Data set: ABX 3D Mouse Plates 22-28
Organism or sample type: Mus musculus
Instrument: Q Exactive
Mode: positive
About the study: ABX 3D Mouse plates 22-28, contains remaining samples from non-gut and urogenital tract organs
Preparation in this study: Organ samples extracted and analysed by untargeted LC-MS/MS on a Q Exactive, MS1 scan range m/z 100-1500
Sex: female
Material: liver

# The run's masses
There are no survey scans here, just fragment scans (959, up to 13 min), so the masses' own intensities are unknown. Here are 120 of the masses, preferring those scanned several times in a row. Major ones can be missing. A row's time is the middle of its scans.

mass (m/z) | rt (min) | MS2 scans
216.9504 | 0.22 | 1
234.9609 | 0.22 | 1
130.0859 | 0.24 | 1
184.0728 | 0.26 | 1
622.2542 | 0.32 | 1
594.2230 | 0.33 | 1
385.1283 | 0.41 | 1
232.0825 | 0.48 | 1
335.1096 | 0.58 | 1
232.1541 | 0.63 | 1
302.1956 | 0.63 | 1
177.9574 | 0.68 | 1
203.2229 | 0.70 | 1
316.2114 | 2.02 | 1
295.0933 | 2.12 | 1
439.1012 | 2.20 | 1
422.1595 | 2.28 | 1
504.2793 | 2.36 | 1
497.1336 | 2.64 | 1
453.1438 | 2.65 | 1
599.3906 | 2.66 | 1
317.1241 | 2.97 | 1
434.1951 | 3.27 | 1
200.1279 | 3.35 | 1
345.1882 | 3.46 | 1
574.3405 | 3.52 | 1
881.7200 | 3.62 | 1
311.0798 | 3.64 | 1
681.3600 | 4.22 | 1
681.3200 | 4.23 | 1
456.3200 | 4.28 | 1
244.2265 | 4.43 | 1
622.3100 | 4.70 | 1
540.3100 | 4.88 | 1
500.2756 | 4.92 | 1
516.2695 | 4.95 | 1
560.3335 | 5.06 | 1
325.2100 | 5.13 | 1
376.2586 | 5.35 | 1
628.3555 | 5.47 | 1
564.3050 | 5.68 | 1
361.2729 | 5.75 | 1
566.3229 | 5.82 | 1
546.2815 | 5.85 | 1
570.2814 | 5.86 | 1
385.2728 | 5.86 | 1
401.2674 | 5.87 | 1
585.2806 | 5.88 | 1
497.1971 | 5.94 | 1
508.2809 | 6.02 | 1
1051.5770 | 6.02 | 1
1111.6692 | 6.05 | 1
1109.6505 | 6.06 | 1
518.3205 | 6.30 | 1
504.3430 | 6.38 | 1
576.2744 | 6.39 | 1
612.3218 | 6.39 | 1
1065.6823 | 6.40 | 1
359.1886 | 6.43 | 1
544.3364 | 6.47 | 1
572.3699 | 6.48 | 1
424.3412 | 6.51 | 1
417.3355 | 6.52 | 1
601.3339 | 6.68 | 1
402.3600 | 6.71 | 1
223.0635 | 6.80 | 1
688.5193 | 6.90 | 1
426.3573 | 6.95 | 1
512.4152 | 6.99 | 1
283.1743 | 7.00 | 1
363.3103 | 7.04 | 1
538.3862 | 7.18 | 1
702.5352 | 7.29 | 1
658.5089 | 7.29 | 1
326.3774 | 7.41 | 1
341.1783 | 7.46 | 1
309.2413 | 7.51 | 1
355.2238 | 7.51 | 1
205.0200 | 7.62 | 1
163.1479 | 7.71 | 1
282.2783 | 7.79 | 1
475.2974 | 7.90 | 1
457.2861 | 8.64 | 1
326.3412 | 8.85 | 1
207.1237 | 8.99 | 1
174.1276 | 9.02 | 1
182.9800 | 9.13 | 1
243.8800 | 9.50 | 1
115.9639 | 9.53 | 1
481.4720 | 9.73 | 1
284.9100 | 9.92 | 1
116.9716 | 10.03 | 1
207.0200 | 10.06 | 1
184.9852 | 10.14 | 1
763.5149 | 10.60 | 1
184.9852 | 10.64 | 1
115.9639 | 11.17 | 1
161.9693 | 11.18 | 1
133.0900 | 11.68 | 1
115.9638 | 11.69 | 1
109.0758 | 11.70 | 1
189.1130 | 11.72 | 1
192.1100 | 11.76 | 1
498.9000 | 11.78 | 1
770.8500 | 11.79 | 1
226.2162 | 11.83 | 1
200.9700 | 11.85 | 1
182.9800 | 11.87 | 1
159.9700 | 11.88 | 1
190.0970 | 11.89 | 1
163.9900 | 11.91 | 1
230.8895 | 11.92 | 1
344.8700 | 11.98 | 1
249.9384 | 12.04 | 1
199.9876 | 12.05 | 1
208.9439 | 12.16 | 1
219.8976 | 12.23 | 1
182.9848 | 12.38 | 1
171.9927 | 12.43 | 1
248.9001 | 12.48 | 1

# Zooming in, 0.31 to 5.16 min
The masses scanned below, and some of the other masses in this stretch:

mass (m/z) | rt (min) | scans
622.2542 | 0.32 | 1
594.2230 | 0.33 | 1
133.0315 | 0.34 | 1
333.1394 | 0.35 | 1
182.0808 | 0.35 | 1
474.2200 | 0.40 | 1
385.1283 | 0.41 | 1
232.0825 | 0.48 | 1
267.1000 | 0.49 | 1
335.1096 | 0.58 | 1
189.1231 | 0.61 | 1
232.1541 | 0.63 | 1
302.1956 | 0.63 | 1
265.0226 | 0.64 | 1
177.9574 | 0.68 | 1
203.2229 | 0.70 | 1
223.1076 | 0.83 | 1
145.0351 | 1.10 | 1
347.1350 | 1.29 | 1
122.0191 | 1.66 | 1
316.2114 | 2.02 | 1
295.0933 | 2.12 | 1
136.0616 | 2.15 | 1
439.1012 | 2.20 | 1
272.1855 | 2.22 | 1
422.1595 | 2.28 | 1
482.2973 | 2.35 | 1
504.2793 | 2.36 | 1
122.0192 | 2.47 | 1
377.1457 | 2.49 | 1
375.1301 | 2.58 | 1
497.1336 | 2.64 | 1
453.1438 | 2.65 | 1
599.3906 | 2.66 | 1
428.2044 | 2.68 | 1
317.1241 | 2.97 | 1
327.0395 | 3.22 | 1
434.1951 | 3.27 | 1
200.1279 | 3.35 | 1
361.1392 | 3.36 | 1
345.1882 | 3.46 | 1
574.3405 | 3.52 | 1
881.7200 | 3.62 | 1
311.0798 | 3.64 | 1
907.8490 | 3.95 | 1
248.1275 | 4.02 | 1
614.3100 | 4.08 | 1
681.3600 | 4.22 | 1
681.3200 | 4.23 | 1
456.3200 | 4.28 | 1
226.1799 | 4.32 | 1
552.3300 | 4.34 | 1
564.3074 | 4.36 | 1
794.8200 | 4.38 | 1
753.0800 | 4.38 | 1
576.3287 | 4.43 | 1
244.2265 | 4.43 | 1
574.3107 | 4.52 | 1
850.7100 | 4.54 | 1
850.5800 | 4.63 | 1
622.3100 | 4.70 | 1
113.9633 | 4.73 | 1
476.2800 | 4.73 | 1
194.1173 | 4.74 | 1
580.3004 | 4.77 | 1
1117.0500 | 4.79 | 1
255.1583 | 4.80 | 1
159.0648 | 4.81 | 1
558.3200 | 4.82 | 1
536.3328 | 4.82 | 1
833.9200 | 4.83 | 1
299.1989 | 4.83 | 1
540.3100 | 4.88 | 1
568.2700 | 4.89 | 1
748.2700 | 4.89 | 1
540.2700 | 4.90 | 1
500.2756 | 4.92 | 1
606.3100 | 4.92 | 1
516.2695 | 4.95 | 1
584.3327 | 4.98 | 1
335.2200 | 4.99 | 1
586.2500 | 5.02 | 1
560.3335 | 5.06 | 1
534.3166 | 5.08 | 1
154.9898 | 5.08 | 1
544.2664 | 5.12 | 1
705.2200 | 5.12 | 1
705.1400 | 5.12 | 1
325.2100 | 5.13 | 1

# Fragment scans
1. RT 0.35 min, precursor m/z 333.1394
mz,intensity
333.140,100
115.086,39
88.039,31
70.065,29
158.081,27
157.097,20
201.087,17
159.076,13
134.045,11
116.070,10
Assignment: C12H21N4O7+; most likely C12H20N4O7 as [M+H]+. No structure assigned.
Structure candidates for C12H20N4O7 [M+H]+, most likely first: CC(=O)NC(CCCNC(=N)NC(CC(=O)O)C(=O)O)C(=O)O (in silico) (0.22) | none of these (0.78)
Fragment ions: 70.065 C4H8N+ | 88.039 C3H6NO2+ | 115.086 C5H11N2O+ | 116.070 C5H10NO2+ | 134.045 C4H8NO4+ | 157.097 C7H13N2O2+ | 158.081 C7H12NO3+ | 159.076 C6H11N2O3+ | 201.087 C8H13N2O4+ | 333.140 C12H21N4O7+ (precursor)

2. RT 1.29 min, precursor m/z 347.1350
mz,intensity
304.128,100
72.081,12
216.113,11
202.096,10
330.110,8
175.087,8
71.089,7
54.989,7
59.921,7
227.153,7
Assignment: The ion is C16H19N4O5+.
Fragment ions: 72.081 C4H10N+ | 175.087 C10H11N2O+ | 202.096 C11H12N3O+ | 216.113 C12H14N3O+ | 304.128 C15H18N3O4+ (HNCO lost)

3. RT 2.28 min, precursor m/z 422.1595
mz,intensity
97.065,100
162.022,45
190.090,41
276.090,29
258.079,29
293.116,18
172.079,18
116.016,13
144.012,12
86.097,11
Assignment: C16H28N3O8S+; most likely C16H27N3O8S as [M+H]+. No structure assigned.
Structure candidates for C16H27N3O8S [M+H]+, most likely first: CCCC(CC(=O)O)SCC(NC(=O)CCC(N)C(=O)O)C(=O)NCC(=O)O (in silico) (0.11) | CCC(O)C(CC=O)SCC(NC(=O)CCC(N)C(=O)O)C(=O)NCC(=O)O (in silico) (0.03) | none of these (0.86)
Fragment ions: 86.097 C5H12N+ | 97.065 C6H9O+ | 116.016 C4H6NOS+ | 144.012 C5H6NO2S+ | 162.022 C5H8NO3S+ | 172.079 C8H14NOS+ | 190.090 C8H16NO2S+ | 258.079 C11H16NO4S+ | 276.090 C11H18NO5S+ | 293.116 C11H21N2O5S+

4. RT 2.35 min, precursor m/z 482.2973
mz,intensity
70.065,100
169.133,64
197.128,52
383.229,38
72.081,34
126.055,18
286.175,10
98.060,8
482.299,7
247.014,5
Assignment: C23H40N5O6+; most likely C23H39N5O6 as [M+H]+. No structure assigned.
Structure candidates for C23H39N5O6 [M+H]+, most likely first: CC(NC(=O)C(NC(=O)C1CCCN1C(=O)C1CCCN1C(=O)C(N)C(C)C)C(C)C)C(=O)O (in silico) (0.23) | none of these (0.77)
Fragment ions: 70.065 C4H8N+ | 72.081 C4H10N+ | 98.060 C5H8NO+ | 126.055 C6H8NO2+ | 169.133 C9H17N2O+ | 197.128 C10H17N2O2+ | 286.175 C13H24N3O4+ | 383.229 C18H31N4O5+ (C5H9NO lost) | 482.299 C23H40N5O6+ (precursor)

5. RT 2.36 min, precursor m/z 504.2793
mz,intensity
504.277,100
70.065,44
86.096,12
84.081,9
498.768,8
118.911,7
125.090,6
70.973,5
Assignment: Appears at about the same time as scan 4, and the two masses fit one molecule, C23H39N5O6, as [M+H]+ there and [M+Na]+ here. So this ion is probably C23H39N5NaO6+.
Fragment ions: 70.065 C4H8N+ | 84.081 C5H10N+ | 86.096 C5H12N+ | 504.277 C23H39N5NaO6+ (precursor)

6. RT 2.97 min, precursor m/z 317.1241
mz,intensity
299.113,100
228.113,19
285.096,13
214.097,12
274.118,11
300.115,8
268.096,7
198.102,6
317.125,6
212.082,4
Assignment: C15H17N4O4+; most likely C15H16N4O4 as [M+H]+. No structure assigned. Likely class: Pteridines and derivatives.
Fragment ions: 198.102 C12H12N3+ | 212.082 C12H10N3O+ | 214.097 C12H12N3O+ | 228.113 C13H14N3O+ (C2H3NO3 lost) | 274.118 C14H16N3O3+ (HNCO lost) | 299.113 C15H15N4O3+ (H2O lost) | 317.125 C15H17N4O4+ (precursor)

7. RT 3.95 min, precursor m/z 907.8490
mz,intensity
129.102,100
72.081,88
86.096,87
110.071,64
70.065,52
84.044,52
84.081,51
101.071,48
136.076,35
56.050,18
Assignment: By mass alone: 136.076 C8H10NO+, 129.102 C6H13N2O+, 110.071 C5H8N3+, 101.071 C4H9N2O+, 86.096 C5H12N+, 84.081 C5H10N+, 84.044 C4H6NO+, 72.081 C4H10N+, 70.065 C4H8N+, 56.050 C3H6N+. Often a marker: 136.076 (tyrosine immonium), 110.071 (histidine immonium), 86.096 (leucine or isoleucine immonium); isomers are possible. No confident formula. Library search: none.

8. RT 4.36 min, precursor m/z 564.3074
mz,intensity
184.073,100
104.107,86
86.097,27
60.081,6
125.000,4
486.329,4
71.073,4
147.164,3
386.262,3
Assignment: The ion is C28H48NNaO7P+.
Fragment ions: 60.081 C3H10N+ | 86.097 C5H12N+ | 104.107 C5H14NO+

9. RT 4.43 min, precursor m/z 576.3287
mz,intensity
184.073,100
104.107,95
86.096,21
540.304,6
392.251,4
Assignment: C28H51NO9P+; most likely C28H50NO9P as [M+H]+. No structure assigned. Likely class: Glycerophospholipids.
Fragment ions: 86.096 C5H12N+ | 104.107 C5H14NO+ | 184.073 C5H15NO4P+

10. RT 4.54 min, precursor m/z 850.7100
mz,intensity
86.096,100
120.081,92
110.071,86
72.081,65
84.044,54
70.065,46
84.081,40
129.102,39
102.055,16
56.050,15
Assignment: By mass alone: 129.102 C6H13N2O+, 120.081 C8H10N+, 110.071 C5H8N3+, 102.055 C4H8NO2+, 86.096 C5H12N+, 84.081 C5H10N+, 84.044 C4H6NO+, 72.081 C4H10N+, 70.065 C4H8N+, 56.050 C3H6N+. Often a marker: 120.081 (phenylalanine immonium), 110.071 (histidine immonium), 86.096 (leucine or isoleucine immonium); isomers are possible. No confident formula. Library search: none.

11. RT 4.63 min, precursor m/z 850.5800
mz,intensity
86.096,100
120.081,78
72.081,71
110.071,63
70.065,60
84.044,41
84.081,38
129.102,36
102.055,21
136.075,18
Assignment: By mass alone: 129.102 C6H13N2O+, 120.081 C8H10N+, 110.071 C5H8N3+, 102.055 C4H8NO2+, 86.096 C5H12N+, 84.081 C5H10N+, 84.044 C4H6NO+, 72.081 C4H10N+, 70.065 C4H8N+. Often a marker: 120.081 (phenylalanine immonium), 110.071 (histidine immonium), 86.096 (leucine or isoleucine immonium); isomers are possible. No confident formula. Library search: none.

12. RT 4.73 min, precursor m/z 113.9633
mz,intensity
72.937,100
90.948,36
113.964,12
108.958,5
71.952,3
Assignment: Reads as iron adduct ion (FeC2H4NO+).

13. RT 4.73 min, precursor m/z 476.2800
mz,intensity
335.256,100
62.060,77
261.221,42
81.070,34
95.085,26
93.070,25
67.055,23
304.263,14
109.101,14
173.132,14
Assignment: By mass alone: 173.132 C13H17+, 109.101 C8H13+, 95.085 C7H11+, 93.070 C7H9+, 81.070 C6H9+, 67.055 C5H7+, 62.060 C2H8NO+. No confident formula. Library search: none.

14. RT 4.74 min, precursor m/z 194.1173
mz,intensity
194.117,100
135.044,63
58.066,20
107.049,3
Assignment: [M]+ of C11H16NO2; best candidate, uncertain: (4-carboxyphenyl)methyl-trimethylazanium, C[N+](C)(C)Cc1ccc(C(=O)O)cc1.
Structure candidates for C11H16NO2 [M]+, most likely first: (4-carboxyphenyl)methyl-trimethylazanium, C[N+](C)(C)Cc1ccc(C(=O)O)cc1 (0.58) | (3-carboxyphenyl)methyl-trimethylazanium, C[N+](C)(C)Cc1cccc(C(=O)O)c1 (0.06) | none of these (0.36)
Fragment ions: 58.066 C3H8N+ | 107.049 C7H7O+ (C4H9NO lost) | 135.044 C8H7O2+ (C3H9N lost) | 194.117 C11H16NO2+ (precursor)

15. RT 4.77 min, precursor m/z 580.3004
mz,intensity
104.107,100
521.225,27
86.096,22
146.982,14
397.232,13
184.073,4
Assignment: C28H48NNaO8P+; most likely C28H48NO8P as [M+Na]+. No structure assigned. Likely class: Glycerophospholipids.
Fragment ions: 86.096 C5H12N+ | 104.107 C5H14NO+ | 146.982 C2H5NaO4P+ | 521.225 C25H39NaO8P+ (C3H9N lost)

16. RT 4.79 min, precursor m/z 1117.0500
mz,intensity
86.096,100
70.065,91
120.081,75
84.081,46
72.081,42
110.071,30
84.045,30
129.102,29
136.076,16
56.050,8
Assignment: By mass alone: 136.076 C8H10NO+, 129.102 C6H13N2O+, 120.081 C8H10N+, 110.071 C5H8N3+, 86.096 C5H12N+, 84.081 C5H10N+, 84.045 C4H6NO+, 72.081 C4H10N+, 70.065 C4H8N+, 56.050 C3H6N+. Often a marker: 136.076 (tyrosine immonium), 120.081 (phenylalanine immonium), 110.071 (histidine immonium); isomers are possible. No confident formula. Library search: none.

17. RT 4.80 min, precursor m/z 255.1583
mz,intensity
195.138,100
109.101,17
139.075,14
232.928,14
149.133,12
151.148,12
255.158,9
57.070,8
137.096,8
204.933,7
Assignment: C14H23O4+; most likely C14H22O4 as [M+H]+. No structure assigned.
Fragment ions: 57.070 C4H9+ | 109.101 C8H13+ | 137.096 C9H13O+ | 139.075 C8H11O2+ | 149.133 C11H17+ | 151.148 C11H19+ | 195.138 C12H19O2+ (C2H4O2 lost) | 255.158 C14H23O4+ (precursor)

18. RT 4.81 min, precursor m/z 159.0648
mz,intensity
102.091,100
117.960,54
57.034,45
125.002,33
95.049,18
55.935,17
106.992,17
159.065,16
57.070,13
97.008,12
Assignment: Best ion formula, uncertain: C7H11O4+. This scan alone may not settle the call.

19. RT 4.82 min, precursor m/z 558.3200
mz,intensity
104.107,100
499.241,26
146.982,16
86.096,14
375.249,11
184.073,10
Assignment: Elutes with scan 15, and the two masses fit one molecule, C28H48NO8P, as [M+Na]+ there and [M+H]+ here. Tentatively the lipid PC 20:4 (C28H48NO8P, [M+H]+). Another ion of the same compound would help confirm this.
Fragment ions: 86.096 C5H12N+ | 104.107 C5H14NO+ | 184.073 C5H15NO4P+

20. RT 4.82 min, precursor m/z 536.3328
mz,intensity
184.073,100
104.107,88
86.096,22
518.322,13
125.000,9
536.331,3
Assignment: Tentatively the lipid LPC 18:2;O (C26H50NO8P, [M+H]+).
Fragment ions: 86.096 C5H12N+ | 104.107 C5H14NO+ | 125.000 C2H6O4P+ | 184.073 C5H15NO4P+ | 518.322 C26H49NO7P+ (H2O lost) | 536.331 C26H51NO8P+ (precursor)

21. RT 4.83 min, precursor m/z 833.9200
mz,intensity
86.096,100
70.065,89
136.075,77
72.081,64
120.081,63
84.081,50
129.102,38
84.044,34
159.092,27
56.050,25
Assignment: By mass alone: 159.092 C10H11N2+, 136.075 C8H10NO+, 129.102 C6H13N2O+, 120.081 C8H10N+, 86.096 C5H12N+, 84.081 C5H10N+, 84.044 C4H6NO+, 72.081 C4H10N+, 70.065 C4H8N+, 56.050 C3H6N+. Often a marker: 159.092 (tryptophan immonium), 136.075 (tyrosine immonium), 120.081 (phenylalanine immonium); isomers are possible. No confident formula. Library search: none.

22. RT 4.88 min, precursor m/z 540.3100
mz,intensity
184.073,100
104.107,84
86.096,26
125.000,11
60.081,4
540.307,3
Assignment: Comes out with scan 19, and the two masses fit one molecule, C28H48NO8P, as [M+H]+ there and [M+H-H2O]+ here. Without that clue: Fragments are those of a lysophosphatidylcholine. Mass fits LPC 20:6, C28H46NO7P, as [M+H]+. The chain is known only by its carbons and double bonds.
Fragment ions: 86.096 C5H12N+ | 104.107 C5H14NO+ | 125.000 C2H6O4P+ | 184.073 C5H15NO4P+ | 540.307 C28H47NO7P+ (precursor)

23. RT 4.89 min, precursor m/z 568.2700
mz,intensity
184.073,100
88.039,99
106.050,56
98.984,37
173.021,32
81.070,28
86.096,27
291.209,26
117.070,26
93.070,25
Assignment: By mass alone: 117.070 C9H9+, 106.050 C3H8NO3+, 93.070 C7H9+, 88.039 C3H6NO2+, 86.096 C5H12N+, 81.070 C6H9+. No confident formula. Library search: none.

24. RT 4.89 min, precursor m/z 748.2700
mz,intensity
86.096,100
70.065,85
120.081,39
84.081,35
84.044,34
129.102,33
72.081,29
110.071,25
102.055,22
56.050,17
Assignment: By mass alone: 129.102 C6H13N2O+, 120.081 C8H10N+, 110.071 C5H8N3+, 102.055 C4H8NO2+, 86.096 C5H12N+, 84.081 C5H10N+, 84.044 C4H6NO+, 72.081 C4H10N+, 70.065 C4H8N+, 56.050 C3H6N+. Often a marker: 120.081 (phenylalanine immonium), 110.071 (histidine immonium), 86.096 (leucine or isoleucine immonium); isomers are possible. Ranked ion formulas (unconfirmed): C38H42N3O13+, score 0.15. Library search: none.

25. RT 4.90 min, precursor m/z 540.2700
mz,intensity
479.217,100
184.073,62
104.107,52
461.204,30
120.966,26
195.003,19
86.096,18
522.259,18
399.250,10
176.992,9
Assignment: Mass differences fit H2O to 522.259. By mass alone: 104.107 C5H14NO+, 86.096 C5H12N+. Often a marker: 104.107 (choline); isomers are possible. Ranked ion formulas (unconfirmed): C25H44NNaO8P+, score 0.17. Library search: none.

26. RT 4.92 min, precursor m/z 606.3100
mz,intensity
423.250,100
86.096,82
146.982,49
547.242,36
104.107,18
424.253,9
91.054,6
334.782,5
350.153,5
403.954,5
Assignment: By mass alone: 104.107 C5H14NO+, 91.054 C7H7+, 86.096 C5H12N+. Often a marker: 104.107 (choline), 86.096 (leucine or isoleucine immonium); isomers are possible. No confident formula. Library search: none.

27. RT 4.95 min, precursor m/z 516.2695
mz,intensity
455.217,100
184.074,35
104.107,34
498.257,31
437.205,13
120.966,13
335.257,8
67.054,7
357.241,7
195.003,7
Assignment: By mass alone: 104.107 C5H14NO+, 67.054 C5H7+. Often a marker: 104.107 (choline); isomers are possible. No confident formula. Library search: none.

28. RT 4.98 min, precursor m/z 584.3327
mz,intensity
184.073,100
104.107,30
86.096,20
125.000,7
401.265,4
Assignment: Tentatively the lipid LPC 22:6;O (C30H50NO8P, [M+H]+).
Fragment ions: 86.096 C5H12N+ | 104.107 C5H14NO+ | 125.000 C2H6O4P+ | 184.073 C5H15NO4P+ | 401.265 C18H42O7P+

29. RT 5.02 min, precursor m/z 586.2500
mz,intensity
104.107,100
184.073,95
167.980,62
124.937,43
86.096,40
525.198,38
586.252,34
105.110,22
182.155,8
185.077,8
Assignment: By mass alone: 104.107 C5H14NO+, 86.096 C5H12N+. Often a marker: 104.107 (choline); isomers are possible. No confident formula. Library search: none.

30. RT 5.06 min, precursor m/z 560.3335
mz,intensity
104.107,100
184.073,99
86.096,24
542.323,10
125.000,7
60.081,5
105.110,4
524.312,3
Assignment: C28H51NO8P+; most likely C28H50NO8P as [M+H]+. No structure assigned.
Fragment ions: 60.081 C3H10N+ | 86.096 C5H12N+ | 104.107 C5H14NO+ | 125.000 C2H6O4P+ | 184.073 C5H15NO4P+ | 542.323 C28H49NO7P+ (H2O lost)

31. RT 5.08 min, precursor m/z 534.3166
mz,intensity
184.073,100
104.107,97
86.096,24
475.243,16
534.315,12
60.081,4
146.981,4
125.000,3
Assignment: Probably PC 18:2, C26H48NO8P, as [M+H]+.
Fragment ions: 60.081 C3H10N+ | 86.096 C5H12N+ | 104.107 C5H14NO+ | 184.073 C5H15NO4P+ | 475.243 C23H40O8P+ (C3H9N lost) | 534.315 C26H49NO8P+ (precursor)

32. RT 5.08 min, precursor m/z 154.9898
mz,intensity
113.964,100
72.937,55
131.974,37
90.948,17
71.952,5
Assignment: Reads as inorganic or metal-containing ion.

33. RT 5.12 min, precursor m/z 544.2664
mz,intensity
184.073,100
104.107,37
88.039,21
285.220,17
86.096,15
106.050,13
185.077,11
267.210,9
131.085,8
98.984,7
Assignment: Tentatively the lipid LPS 20:5 (C26H42NO9P, [M+H]+). This scan alone may not settle the call.
Fragment ions: 86.096 C5H12N+ | 88.039 C3H6NO2+ | 98.984 H4O4P+ | 104.107 C5H14NO+ | 106.050 C3H8NO3+ | 131.085 C10H11+ | 184.073 C5H15NO4P+ | 267.210 C20H27+ | 285.220 C20H29O+

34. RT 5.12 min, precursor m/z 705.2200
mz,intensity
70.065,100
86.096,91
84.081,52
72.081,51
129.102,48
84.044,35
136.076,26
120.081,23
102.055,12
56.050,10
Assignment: By mass alone: 136.076 C8H10NO+, 129.102 C6H13N2O+, 120.081 C8H10N+, 102.055 C4H8NO2+, 86.096 C5H12N+, 84.081 C5H10N+, 84.044 C4H6NO+, 72.081 C4H10N+, 70.065 C4H8N+, 56.050 C3H6N+. Often a marker: 136.076 (tyrosine immonium), 120.081 (phenylalanine immonium), 86.096 (leucine or isoleucine immonium); isomers are possible. No confident formula. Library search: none.

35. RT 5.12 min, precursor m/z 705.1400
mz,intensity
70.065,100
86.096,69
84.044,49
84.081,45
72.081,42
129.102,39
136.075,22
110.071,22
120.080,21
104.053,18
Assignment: By mass alone: 136.075 C8H10NO+, 129.102 C6H13N2O+, 120.080 C8H10N+, 110.071 C5H8N3+, 86.096 C5H12N+, 84.081 C5H10N+, 84.044 C4H6NO+, 72.081 C4H10N+, 70.065 C4H8N+. Often a marker: 136.075 (tyrosine immonium), 120.080 (phenylalanine immonium), 110.071 (histidine immonium); isomers are possible. No confident formula. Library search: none.

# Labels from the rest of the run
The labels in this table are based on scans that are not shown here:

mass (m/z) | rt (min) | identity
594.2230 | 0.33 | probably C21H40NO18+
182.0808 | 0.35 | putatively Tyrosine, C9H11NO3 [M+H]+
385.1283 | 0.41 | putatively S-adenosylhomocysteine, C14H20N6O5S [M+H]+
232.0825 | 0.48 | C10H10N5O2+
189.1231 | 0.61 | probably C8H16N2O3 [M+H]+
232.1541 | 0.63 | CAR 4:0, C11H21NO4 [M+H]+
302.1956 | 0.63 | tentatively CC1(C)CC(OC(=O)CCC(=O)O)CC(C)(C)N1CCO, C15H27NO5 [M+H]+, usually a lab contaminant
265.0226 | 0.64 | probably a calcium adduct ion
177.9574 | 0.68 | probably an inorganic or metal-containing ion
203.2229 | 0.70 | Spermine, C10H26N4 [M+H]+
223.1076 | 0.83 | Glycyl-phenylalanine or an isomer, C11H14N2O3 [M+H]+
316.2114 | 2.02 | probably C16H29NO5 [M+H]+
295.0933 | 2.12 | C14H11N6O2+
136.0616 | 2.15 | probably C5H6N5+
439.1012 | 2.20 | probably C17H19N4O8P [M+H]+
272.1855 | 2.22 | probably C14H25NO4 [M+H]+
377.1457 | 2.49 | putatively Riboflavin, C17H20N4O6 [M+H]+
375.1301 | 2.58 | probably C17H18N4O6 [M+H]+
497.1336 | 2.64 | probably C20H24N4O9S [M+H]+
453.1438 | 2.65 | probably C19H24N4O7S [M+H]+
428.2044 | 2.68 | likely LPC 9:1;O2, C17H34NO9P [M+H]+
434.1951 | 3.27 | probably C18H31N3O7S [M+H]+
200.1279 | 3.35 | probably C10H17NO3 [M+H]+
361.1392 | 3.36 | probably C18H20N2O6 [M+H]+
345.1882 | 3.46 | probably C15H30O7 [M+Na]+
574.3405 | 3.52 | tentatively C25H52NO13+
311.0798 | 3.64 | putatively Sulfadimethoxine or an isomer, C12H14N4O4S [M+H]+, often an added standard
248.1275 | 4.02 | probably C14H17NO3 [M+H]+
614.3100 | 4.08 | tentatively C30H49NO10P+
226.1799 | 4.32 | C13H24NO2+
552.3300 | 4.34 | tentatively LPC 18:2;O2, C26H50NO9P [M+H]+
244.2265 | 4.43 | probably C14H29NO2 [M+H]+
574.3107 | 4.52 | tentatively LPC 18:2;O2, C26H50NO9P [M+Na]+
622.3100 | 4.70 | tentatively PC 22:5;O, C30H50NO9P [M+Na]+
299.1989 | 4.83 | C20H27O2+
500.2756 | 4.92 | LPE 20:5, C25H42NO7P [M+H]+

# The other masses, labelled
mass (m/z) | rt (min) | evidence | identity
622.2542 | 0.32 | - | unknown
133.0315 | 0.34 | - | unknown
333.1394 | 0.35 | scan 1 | probably C12H20N4O7 [M+H]+
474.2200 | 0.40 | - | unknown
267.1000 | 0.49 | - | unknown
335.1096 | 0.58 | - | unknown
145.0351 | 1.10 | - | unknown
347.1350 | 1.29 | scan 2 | C16H19N4O5+
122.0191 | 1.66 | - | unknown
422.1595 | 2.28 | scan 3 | probably C16H27N3O8S [M+H]+
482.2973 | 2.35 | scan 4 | probably C23H39N5O6 [M+H]+
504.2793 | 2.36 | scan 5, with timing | probably [M+Na]+ of the molecule that gives 482.2973 (C23H39N5O6)
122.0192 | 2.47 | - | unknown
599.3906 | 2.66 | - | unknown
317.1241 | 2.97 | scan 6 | probably C15H16N4O4 [M+H]+
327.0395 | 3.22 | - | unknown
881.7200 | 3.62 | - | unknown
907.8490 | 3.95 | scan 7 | unknown
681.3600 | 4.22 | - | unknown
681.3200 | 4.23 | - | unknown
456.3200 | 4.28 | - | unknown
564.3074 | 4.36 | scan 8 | C28H48NNaO7P+
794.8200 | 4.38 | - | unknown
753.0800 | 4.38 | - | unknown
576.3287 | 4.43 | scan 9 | probably C28H50NO9P [M+H]+
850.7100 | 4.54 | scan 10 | unknown
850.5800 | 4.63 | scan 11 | unknown
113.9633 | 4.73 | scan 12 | probably an iron adduct ion
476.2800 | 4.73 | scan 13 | unknown
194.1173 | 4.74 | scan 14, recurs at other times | tentatively (4-carboxyphenyl)methyl-trimethylazanium, C11H16NO2 [M]+, usually a lab contaminant (perhaps background, or a peak's tail)
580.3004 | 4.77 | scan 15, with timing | probably [M+Na]+ of the molecule that gives 558.3200 (tentatively PC 20:4)
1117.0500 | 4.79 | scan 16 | unknown
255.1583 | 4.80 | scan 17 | probably C14H22O4 [M+H]+
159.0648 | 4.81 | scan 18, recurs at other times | tentatively C7H11O4+ (perhaps background, or a peak's tail)
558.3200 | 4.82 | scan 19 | tentatively PC 20:4, C28H48NO8P [M+H]+
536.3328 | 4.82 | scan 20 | tentatively LPC 18:2;O, C26H50NO8P [M+H]+
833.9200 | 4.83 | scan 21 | unknown
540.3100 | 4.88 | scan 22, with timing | LPC 20:6, C28H46NO7P [M+H]+, though it may just be [M+H-H2O]+ of the molecule that gives 558.3200 (tentatively PC 20:4)
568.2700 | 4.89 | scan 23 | unknown
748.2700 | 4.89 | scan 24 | unknown
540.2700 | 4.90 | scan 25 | unknown
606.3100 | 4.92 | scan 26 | unknown
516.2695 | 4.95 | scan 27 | unknown
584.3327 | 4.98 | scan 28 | tentatively LPC 22:6;O, C30H50NO8P [M+H]+
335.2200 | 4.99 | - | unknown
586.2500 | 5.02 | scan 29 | unknown
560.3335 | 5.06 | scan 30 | probably C28H50NO8P [M+H]+
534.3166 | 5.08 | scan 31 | likely PC 18:2, C26H48NO8P [M+H]+
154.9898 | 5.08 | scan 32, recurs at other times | probably an inorganic or metal-containing ion (perhaps background, or a peak's tail)
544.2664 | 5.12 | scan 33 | tentatively LPS 20:5, C26H42NO9P [M+H]+
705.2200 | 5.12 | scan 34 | unknown
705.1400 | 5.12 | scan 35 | unknown
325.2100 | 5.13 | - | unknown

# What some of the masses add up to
- At 2.35 min, 2 masses probably come from one molecule, C23H39N5O6: 482.2973 [M+H]+ and 504.2793 [M+Na]+.
- At 4.82 min, 2 masses probably come from one molecule, tentatively PC 20:4 (C28H48NO8P): 558.3200 [M+H]+ and 580.3004 [M+Na]+.